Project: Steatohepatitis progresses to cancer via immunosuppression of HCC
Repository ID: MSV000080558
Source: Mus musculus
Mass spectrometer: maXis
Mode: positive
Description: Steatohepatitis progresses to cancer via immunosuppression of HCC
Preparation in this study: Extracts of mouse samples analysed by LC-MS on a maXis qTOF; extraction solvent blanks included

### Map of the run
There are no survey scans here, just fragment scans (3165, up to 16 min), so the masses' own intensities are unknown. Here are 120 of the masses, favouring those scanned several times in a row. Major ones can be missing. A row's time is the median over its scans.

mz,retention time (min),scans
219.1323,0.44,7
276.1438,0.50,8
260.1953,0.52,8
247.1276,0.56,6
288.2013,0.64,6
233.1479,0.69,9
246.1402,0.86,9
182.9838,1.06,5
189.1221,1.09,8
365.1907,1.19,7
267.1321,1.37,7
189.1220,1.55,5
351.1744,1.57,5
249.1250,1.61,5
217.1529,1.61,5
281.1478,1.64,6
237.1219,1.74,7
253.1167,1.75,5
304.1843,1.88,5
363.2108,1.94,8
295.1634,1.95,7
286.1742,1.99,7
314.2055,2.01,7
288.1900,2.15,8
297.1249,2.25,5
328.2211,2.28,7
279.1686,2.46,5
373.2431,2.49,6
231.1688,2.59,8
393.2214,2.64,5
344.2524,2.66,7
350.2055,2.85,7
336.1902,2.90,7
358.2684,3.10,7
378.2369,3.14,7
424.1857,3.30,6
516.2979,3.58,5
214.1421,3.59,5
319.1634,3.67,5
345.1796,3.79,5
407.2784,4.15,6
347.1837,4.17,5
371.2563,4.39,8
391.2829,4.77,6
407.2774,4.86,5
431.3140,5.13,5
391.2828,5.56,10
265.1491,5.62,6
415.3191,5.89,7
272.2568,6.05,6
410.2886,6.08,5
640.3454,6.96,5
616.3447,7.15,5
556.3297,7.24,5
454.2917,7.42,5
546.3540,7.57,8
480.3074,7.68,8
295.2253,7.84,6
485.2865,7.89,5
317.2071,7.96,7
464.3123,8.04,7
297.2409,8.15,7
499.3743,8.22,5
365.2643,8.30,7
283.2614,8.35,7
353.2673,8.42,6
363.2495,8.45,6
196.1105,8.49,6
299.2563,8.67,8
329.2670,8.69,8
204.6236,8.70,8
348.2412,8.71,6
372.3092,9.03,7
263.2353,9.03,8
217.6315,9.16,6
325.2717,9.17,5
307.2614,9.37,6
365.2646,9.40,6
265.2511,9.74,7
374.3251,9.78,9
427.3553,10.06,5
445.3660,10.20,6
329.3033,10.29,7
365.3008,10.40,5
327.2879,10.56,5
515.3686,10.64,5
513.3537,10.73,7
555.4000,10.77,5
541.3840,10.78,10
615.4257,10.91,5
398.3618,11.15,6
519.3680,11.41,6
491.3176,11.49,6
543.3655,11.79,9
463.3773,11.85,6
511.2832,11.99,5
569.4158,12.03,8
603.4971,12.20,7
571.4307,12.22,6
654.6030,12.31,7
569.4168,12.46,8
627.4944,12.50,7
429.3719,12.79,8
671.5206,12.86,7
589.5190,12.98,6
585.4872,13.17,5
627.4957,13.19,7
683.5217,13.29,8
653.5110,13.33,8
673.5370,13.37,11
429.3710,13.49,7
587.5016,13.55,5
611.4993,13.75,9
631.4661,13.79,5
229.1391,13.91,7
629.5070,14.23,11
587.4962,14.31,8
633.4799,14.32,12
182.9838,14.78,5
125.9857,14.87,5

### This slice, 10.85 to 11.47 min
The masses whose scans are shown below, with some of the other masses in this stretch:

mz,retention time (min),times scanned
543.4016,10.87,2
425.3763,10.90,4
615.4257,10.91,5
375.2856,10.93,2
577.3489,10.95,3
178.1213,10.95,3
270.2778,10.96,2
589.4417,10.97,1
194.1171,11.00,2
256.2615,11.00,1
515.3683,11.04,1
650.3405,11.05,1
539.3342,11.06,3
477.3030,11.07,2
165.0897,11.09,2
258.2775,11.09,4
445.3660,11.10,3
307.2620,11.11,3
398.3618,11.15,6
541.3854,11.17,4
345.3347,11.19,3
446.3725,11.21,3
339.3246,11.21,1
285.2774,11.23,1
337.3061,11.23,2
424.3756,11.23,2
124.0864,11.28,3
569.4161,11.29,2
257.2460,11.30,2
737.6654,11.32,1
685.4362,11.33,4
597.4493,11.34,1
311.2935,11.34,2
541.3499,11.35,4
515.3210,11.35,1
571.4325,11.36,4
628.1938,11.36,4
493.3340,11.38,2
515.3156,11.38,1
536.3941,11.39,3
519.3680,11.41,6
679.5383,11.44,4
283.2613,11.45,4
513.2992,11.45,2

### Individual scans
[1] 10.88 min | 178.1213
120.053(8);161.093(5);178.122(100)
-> Ion formula probably C11H16NO+. This scan alone may not settle the call.

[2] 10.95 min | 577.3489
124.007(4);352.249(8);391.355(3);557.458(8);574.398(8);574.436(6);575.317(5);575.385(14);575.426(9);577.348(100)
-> Ion formula probably C34H50NaO6+. Another ion of the same compound would help confirm this.

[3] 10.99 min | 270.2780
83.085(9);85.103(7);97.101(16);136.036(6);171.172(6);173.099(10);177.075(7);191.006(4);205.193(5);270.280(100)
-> The ion is C17H36NO+.

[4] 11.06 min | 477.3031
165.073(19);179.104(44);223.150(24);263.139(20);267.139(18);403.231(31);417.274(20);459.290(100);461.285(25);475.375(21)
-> Unknown.

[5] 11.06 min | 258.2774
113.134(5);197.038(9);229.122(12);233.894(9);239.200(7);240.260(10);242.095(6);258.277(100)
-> Ion formula probably C16H36NO+.

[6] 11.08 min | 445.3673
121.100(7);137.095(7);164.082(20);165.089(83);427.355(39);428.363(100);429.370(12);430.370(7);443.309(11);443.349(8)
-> The ion is C29H49O3+. This scan alone may not settle the call. (p = 0.95).
Assigned peaks:
- 121.100 C9H13+
- 137.095 C9H13O+
- 164.082 C10H12O2+•
- 427.355 C29H47O2+ loss of H2O
- 428.363 C29H48O2+•

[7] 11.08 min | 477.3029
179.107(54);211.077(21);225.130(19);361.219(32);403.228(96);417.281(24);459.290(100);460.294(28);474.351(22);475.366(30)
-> Mass differences fit H2O to 459.290, C2H4O2 to 417.281.

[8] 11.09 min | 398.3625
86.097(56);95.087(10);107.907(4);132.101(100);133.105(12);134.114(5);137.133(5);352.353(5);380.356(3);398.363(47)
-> Tentatively 4-methyl-2-(octadecanoylamino)pentanoic acid, CCCCCCCCCCCCCCCCCC(=O)NC(CC(C)C)C(=O)O or a related isomer (C24H47NO3, [M+H]+). This scan alone may not settle the call. (p = 0.54).
Assigned peaks:
- 86.097 C5H12N+
- 132.101 C6H14NO2+
- 137.133 C10H17+
- 352.353 C23H46NO+ loss of CH2O2
- 398.363 precursor
Candidates for C24H47NO3 [M+H]+, with the chance of each:
- 4-methyl-2-(octadecanoylamino)pentanoic acid, CCCCCCCCCCCCCCCCCC(=O)NC(CC(C)C)C(=O)O 0.19
- 2-(octadecanoylamino)hexanoic acid, CCCCCCCCCCCCCCCCCC(=O)NC(CCCC)C(=O)O 0.11
- other 0.70

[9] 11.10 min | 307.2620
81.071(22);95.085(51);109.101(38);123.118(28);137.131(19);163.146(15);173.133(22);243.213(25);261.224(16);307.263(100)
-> The ion is C20H35O2+.

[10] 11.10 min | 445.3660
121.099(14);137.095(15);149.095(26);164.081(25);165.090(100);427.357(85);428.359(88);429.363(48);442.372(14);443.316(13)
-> C29H49O3+; most likely C29H48O3 as [M+H]+. No structure assigned. (p = 0.81). Likely class: Prenol lipids.
Assigned peaks:
- 121.099 C9H13+
- 137.095 C9H13O+
- 149.095 C10H13O+
- 165.090 C10H13O2+
- 427.357 C29H47O2+ loss of H2O
Candidates for C29H48O3 [M+H]+, with the chance of each:
- Cc1c(C)c2c(c(C)c1O)CC(=O)C(C)(CCCC(C)CCCC(C)CCCC(C)C)O2 0.04
- Cc1c(C)c2c(c(C)c1O)CCC(C)(CCCC(C)CCCC(C)CCCC(C)C=O)O2 (in silico) 0.03
- Cc1c(C)c2c(c(C)c1O)CCC(C)(CCCC(C)CCCC(C)CCCC1(C)CO1)O2 (in silico) 0.03
- other 0.90

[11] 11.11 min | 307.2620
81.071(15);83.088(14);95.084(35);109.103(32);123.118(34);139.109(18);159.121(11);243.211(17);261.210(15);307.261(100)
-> The ion is C20H35O2+. This scan alone may not settle the call.

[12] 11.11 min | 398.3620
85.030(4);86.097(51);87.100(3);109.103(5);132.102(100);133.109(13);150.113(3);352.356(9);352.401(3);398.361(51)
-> Tentatively 4-methyl-2-(octadecanoylamino)pentanoic acid, CCCCCCCCCCCCCCCCCC(=O)NC(CC(C)C)C(=O)O or a related isomer (C24H47NO3, [M+H]+). (p = 0.50). Likely class: Carboxylic acids and derivatives.
Assigned peaks:
- 86.097 C5H12N+
- 132.102 C6H14NO2+
- 352.356 C23H46NO+ loss of CH2O2
- 398.361 precursor
Candidates for C24H47NO3 [M+H]+, with the chance of each:
- 4-methyl-2-(octadecanoylamino)pentanoic acid, CCCCCCCCCCCCCCCCCC(=O)NC(CC(C)C)C(=O)O 0.35
- 3-methyl-2-(octadecanoylamino)pentanoic acid, CCCCCCCCCCCCCCCCCC(=O)NC(C(=O)O)C(C)CC 0.05
- other 0.60

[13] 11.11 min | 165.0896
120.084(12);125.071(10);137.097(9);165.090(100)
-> Ion formula probably C10H13O2+. This scan alone may not settle the call.

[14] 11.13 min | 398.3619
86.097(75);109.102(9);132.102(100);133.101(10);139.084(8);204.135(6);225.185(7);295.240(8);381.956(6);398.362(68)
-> Tentatively 4-methyl-2-(octadecanoylamino)pentanoic acid, CCCCCCCCCCCCCCCCCC(=O)NC(CC(C)C)C(=O)O or a related isomer (C24H47NO3, [M+H]+). This scan alone may not settle the call. (p = 0.54).
Assigned peaks:
- 109.102 C8H13+
- 132.102 C6H14NO2+
- 133.101 C10H13+
- 225.185 C14H25O2+
- 398.362 precursor
Candidates for C24H47NO3 [M+H]+, with the chance of each:
- 4-methyl-2-(octadecanoylamino)pentanoic acid, CCCCCCCCCCCCCCCCCC(=O)NC(CC(C)C)C(=O)O 0.19
- 2-(octadecanoylamino)hexanoic acid, CCCCCCCCCCCCCCCCCC(=O)NC(CCCC)C(=O)O 0.08
- other 0.73

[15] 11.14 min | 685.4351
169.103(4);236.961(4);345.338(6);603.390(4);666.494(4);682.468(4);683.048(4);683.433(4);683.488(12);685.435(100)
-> Ion formula probably C42H63NaO4P+. Another ion of the same compound would help confirm this.

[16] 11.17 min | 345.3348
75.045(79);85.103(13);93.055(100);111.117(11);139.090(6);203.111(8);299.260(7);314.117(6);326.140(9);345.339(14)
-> Probably MG O-18:0, C21H44O3, as [M+H]+. This scan alone may not settle the call. (p = 0.71).
Assigned peaks:
- 75.045 C3H7O2+
- 93.055 C3H9O3+
- 111.117 C8H15+
- 345.339 precursor

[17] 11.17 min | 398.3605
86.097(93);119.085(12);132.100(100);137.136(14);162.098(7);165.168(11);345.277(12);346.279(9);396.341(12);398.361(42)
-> The ion is C24H48NO3+. Much of the strong signal is not assigned to this ion.

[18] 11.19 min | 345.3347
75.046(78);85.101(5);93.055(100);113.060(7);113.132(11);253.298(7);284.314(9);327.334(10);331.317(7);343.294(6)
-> Probably MG O-18:0, C21H44O3, as [M+H]+. This scan alone may not settle the call. (p = 0.71).
Assigned peaks:
- 85.101 C6H13+
- 93.055 C3H9O3+
- 113.132 C8H17+
- 331.317 C20H43O3+ loss of CH2

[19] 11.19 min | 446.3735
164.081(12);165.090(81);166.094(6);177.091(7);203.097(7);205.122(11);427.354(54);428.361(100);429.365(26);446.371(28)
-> Mass differences fit H2O to 428.361. Formula candidates: C27H48N3O2+, score 0.24; C25H53NO3P+, score 0.13.

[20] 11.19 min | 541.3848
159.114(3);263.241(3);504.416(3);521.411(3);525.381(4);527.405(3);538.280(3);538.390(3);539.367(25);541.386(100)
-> No confident match or formula.

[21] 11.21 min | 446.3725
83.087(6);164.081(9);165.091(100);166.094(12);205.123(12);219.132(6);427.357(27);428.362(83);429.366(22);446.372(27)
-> Ion formula probably C29H49O3+. What was isolated is the M+1 isotope of that ion. (p = 0.54)

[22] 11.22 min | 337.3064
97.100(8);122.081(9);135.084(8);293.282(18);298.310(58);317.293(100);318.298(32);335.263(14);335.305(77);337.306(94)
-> Fragments with one fitting formula: 122.081 C4H12NO3+, 97.100 C7H13+.

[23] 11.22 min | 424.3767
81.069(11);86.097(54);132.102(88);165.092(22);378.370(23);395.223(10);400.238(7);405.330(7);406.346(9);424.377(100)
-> Tentatively the lipid FA 20:1 amide of leucine (C26H49NO3, [M+H]+). (p = 0.54).
Assigned peaks:
- 81.069 C6H9+
- 86.097 C5H12N+
- 132.102 C6H14NO2+
- 378.370 C25H48NO+ loss of CH2O2
- 424.377 precursor

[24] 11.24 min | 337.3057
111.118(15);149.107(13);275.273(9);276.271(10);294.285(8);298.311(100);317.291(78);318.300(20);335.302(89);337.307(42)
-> Unknown.

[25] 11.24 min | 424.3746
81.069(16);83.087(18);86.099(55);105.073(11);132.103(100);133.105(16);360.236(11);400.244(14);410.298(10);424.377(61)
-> The ion is C26H50NO3+.

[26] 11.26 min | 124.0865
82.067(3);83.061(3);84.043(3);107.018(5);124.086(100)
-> The ion is C6H10N3+.

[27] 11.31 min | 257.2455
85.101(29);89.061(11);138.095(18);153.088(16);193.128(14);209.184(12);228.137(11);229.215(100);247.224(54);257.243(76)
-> Mass differences fit C2H4 to 229.215.

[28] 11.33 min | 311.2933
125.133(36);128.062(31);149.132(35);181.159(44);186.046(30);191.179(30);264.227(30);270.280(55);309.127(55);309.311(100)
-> Ion formula probably C20H39O2+. Much of the strong signal is not assigned to this ion.

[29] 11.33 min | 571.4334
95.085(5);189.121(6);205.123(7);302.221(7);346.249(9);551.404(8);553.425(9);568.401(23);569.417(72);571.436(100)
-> Ion formula probably C36H59O5+.

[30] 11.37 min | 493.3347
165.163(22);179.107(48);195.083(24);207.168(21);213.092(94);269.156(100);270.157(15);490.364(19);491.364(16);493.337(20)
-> Fragments with one fitting formula: 165.163 C12H21+.

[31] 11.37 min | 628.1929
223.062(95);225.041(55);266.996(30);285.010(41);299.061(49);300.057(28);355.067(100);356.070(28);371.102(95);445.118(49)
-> Reads as siloxane background ion. (p = 0.95)

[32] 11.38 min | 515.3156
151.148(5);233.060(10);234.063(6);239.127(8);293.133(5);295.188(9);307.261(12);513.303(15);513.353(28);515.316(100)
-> Fragments with one fitting formula: 151.148 C11H19+.

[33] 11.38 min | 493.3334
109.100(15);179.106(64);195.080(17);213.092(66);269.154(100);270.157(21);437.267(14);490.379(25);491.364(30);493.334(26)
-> Fragments with one fitting formula: 109.100 C8H13+.

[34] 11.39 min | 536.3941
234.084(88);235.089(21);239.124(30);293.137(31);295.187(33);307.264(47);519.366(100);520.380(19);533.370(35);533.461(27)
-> Mass differences fit NH3 to 519.366.

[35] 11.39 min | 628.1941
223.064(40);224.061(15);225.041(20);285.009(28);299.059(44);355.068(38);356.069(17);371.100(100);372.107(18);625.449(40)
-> Reads as siloxane background ion. This scan alone may not settle the call. (p = 0.93)

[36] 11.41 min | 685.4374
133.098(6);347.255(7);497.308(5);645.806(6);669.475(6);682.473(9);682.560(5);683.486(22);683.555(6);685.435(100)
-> Ion formula probably C42H63NaO4P+. Another ion of the same compound would help confirm this.

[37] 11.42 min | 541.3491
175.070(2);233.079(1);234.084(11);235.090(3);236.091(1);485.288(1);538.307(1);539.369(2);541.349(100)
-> Ion formula probably C31H50NaO6+. (p = 0.66).
Assigned peaks:
- 234.084 C11H15NaO4+•
- 485.288 C27H42NaO6+ loss of C4H8
- 541.349 precursor

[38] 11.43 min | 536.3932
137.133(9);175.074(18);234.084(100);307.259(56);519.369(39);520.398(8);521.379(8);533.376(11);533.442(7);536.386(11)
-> Mass differences fit NH3 to 519.369. Fragments with one fitting formula: 137.133 C10H17+.

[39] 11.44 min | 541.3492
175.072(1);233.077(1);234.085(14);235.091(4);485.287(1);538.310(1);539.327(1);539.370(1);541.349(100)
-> Ion formula probably C31H50NaO6+. (p = 0.66).
Assigned peaks:
- 175.072 C9H12NaO2+
- 233.077 C11H14NaO4+
- 234.085 C11H15NaO4+•
- 485.287 C27H42NaO6+ loss of C4H8
- 541.349 precursor

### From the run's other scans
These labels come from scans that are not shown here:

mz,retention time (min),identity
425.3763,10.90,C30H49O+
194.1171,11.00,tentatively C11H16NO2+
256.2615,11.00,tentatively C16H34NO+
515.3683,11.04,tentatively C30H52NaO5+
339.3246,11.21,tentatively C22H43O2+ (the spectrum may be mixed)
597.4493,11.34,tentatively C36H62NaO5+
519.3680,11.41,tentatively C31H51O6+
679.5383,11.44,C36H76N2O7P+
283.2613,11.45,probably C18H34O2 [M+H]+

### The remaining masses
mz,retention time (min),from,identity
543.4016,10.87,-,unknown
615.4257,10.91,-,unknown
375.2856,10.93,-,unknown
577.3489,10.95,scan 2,tentatively C34H50NaO6+
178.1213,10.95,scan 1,tentatively C11H16NO+
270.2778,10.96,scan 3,probably C17H36NO+
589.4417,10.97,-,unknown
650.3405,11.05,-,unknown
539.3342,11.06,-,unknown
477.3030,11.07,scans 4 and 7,unknown
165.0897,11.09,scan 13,tentatively C10H13O2+
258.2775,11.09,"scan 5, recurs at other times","tentatively C16H36NO+ (perhaps background, or a peak's tail)"
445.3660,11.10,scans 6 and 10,probably C29H48O3 [M+H]+
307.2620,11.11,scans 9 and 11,probably C20H35O2+
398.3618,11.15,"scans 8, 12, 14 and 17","tentatively 4-methyl-2-(octadecanoylamino)pentanoic acid or an isomer, C24H47NO3 [M+H]+"
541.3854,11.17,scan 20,unknown
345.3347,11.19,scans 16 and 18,"likely MG O-18:0, C21H44O3 [M+H]+"
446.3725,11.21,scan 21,perhaps an isotope peak of C29H49O3+
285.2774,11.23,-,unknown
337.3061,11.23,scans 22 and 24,unknown
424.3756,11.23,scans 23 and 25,"tentatively FA 20:1 amide of leucine, C26H49NO3 [M+H]+"
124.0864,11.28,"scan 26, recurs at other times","probably C6H10N3+ (perhaps background, or a peak's tail)"
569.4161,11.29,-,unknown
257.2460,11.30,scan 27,unknown
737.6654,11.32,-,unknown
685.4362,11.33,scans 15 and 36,tentatively C42H63NaO4P+
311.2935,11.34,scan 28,tentatively C20H39O2+ (the spectrum may be mixed)
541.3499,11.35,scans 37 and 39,tentatively C31H50NaO6+
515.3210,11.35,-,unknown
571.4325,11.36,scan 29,tentatively C36H59O5+
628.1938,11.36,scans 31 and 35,probably a siloxane background ion
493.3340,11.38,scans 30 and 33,unknown
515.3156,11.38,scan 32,unknown
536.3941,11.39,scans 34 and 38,unknown
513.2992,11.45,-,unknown